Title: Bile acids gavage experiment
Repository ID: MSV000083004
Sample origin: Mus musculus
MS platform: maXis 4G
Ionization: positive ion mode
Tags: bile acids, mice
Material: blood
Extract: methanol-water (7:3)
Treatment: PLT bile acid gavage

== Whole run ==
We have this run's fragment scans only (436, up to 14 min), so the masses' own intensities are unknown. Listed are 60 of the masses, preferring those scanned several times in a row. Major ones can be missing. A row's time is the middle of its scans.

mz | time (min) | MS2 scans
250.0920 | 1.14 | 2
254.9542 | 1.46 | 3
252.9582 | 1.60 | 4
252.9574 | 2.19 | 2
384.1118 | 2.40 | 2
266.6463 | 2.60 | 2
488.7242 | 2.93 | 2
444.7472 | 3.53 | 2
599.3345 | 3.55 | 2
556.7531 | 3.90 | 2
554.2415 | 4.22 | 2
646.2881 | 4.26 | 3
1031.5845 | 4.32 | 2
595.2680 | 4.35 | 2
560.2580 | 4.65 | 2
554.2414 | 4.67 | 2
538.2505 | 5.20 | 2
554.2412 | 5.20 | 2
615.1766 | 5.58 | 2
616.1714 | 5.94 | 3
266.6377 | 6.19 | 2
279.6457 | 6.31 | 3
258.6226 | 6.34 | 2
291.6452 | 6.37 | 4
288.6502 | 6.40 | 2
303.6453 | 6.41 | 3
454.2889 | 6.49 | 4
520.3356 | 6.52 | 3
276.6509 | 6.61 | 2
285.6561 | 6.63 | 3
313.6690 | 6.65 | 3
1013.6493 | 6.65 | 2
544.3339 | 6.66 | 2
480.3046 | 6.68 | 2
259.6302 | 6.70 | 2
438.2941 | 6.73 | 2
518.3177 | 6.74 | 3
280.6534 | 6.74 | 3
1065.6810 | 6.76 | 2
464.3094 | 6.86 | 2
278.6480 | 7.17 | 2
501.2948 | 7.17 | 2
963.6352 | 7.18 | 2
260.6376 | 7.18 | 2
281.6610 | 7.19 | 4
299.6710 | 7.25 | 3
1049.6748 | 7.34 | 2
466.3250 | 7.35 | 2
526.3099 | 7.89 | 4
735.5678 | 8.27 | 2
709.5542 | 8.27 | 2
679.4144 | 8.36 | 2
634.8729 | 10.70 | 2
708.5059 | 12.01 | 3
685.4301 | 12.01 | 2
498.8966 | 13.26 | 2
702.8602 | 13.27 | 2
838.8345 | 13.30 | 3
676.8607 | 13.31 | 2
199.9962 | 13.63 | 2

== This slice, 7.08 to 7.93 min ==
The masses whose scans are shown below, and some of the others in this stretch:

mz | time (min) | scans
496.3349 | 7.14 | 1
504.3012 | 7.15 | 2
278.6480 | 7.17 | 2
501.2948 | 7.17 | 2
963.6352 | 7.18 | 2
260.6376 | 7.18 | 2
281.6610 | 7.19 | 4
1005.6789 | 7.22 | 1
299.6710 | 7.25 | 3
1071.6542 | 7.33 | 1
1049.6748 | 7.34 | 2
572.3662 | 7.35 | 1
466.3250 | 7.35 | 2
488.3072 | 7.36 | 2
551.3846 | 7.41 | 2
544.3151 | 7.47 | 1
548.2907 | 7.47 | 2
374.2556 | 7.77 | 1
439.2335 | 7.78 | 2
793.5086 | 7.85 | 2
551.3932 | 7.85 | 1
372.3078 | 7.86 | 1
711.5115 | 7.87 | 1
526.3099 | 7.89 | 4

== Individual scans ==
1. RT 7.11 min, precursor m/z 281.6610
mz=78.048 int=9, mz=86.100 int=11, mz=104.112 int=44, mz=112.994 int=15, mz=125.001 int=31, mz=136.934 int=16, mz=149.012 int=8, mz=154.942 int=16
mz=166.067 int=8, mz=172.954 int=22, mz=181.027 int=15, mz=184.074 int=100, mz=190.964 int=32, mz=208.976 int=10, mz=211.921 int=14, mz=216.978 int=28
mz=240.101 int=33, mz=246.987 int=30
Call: Likely inorganic or metal-containing ion. A better scan would help confirm this.

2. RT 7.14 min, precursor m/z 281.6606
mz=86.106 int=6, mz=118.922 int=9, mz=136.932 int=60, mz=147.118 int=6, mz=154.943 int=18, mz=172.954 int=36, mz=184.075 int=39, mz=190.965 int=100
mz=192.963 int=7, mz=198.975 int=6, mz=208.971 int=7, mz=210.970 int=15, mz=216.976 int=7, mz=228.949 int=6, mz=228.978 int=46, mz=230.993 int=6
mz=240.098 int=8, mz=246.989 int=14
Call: Likely inorganic or metal-containing ion.

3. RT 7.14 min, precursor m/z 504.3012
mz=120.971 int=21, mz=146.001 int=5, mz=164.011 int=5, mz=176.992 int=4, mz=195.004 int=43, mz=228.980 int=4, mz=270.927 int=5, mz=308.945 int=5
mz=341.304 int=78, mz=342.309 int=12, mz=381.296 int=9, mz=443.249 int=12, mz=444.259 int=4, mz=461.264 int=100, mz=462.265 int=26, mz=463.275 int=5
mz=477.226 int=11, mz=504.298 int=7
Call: Tentatively the lipid LPE 18:0 (C23H48NO7P, [M+Na]+). A better scan would help confirm this.
Assigned peaks:
- 461.264 C21H43NaO7P+
- 195.004 C3H9NaO6P+
- 146.001 C4H5NO3P+

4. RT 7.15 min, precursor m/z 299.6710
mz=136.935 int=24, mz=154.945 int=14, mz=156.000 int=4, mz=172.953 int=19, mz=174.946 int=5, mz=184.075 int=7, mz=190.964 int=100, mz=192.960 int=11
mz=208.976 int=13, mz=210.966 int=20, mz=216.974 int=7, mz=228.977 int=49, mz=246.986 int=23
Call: Likely inorganic or metal-containing ion.

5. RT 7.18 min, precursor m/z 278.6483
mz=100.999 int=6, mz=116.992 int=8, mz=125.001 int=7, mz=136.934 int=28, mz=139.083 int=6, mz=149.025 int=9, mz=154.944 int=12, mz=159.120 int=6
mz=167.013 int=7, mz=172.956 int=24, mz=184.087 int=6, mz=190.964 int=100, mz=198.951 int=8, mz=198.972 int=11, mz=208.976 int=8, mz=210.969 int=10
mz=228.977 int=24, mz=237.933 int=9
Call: Likely inorganic or metal-containing ion.

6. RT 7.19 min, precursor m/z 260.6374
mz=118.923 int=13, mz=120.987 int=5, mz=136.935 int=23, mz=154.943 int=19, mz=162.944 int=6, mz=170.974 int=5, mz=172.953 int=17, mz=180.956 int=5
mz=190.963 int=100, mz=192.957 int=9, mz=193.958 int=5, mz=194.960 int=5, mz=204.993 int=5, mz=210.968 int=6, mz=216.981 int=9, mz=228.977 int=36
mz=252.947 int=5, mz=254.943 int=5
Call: Likely inorganic or metal-containing ion.

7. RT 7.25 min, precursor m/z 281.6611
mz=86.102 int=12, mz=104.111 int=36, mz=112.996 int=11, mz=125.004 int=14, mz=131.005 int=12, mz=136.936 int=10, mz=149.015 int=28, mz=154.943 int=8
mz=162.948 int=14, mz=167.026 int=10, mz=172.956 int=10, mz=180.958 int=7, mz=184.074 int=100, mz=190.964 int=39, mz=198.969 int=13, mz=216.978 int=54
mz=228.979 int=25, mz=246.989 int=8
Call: Likely inorganic or metal-containing ion. A better scan would help confirm this.

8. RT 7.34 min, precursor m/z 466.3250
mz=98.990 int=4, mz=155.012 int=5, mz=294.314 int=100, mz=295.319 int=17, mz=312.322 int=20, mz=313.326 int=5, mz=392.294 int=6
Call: Composition C23H49NO6P+; not identified further. A better scan would help confirm this.

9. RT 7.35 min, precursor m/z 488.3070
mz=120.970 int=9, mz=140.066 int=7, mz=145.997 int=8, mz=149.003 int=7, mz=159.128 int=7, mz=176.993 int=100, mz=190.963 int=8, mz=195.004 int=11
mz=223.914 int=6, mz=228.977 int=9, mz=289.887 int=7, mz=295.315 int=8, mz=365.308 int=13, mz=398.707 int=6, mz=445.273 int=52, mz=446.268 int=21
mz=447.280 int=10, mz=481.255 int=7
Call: Likely formula C23H48NO6P ([M+Na]+, ion C23H48NNaO6P+).

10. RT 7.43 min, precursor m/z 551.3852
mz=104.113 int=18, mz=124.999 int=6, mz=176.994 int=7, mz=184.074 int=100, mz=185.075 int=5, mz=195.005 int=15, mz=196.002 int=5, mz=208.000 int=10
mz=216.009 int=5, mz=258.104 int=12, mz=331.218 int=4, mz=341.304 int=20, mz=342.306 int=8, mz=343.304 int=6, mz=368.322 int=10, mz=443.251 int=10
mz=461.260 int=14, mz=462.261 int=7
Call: Probably LPC 20:1, C28H56NO7P, as [M+H]+. The selected precursor is its M+1 isotope peak.

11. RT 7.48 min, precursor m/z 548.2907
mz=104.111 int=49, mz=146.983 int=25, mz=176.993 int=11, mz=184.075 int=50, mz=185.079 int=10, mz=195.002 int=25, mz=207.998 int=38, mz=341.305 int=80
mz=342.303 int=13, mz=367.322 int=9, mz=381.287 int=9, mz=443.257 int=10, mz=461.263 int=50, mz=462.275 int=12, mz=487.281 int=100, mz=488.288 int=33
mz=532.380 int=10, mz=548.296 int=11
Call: Tentatively the lipid LPS 18:0 (C24H48NO9P, [M+Na]+).
Assigned peaks:
- 548.296 C24H48NNaO9P+ (precursor)
- 487.281 C23H45NaO7P+
- 443.257 C23H40O6P+
- 367.322 C23H43O3+
- 341.305 C21H41O3+
- 207.998 C3H8NNaO6P+
- 184.075 C12H10NO+
- 176.993 C3H7NaO5P+
- 146.983 C2H5NaO4P+

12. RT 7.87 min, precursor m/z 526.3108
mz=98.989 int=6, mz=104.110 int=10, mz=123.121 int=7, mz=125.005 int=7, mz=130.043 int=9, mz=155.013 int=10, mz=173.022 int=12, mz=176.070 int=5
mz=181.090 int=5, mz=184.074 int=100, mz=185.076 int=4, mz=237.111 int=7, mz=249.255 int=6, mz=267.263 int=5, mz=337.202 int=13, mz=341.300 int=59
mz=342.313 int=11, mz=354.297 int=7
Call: Tentatively the lipid LPS 18:0 (C24H48NO9P, [M+H]+). A better scan would help confirm this.
Assigned peaks:
- 184.074 C5H15NO4P+
- 176.070 C10H10NO2+
- 173.022 C3H10O6P+

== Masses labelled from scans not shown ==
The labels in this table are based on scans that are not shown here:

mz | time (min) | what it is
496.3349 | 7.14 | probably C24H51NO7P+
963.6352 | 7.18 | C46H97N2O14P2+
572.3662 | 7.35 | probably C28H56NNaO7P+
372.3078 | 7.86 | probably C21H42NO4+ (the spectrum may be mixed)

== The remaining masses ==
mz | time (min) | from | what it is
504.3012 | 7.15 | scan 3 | tentatively LPE 18:0, C23H48NO7P [M+Na]+
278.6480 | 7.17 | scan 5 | probably an inorganic or metal-containing ion
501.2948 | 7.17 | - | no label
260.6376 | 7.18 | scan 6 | probably an inorganic or metal-containing ion
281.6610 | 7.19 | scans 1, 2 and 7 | probably an inorganic or metal-containing ion
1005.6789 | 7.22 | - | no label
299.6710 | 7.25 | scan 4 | probably an inorganic or metal-containing ion
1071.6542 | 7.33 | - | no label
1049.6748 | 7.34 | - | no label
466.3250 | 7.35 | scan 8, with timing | probably [M+H]+ of the molecule that gives 488.3072 (C23H48NO6P)
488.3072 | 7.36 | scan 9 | probably C23H48NO6P [M+Na]+
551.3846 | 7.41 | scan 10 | perhaps an isotope peak of C28H57NO7P+
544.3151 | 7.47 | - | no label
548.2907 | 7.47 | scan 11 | tentatively LPS 18:0, C24H48NO9P [M+Na]+
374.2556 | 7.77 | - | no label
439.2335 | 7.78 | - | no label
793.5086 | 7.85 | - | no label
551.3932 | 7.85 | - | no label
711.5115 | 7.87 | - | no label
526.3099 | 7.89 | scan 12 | tentatively LPS 18:0, C24H48NO9P [M+H]+

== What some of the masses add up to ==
- At 7.36 min, 2 masses probably come from one molecule, C23H48NO6P: 488.3072 [M+Na]+ and 466.3250 [M+H]+.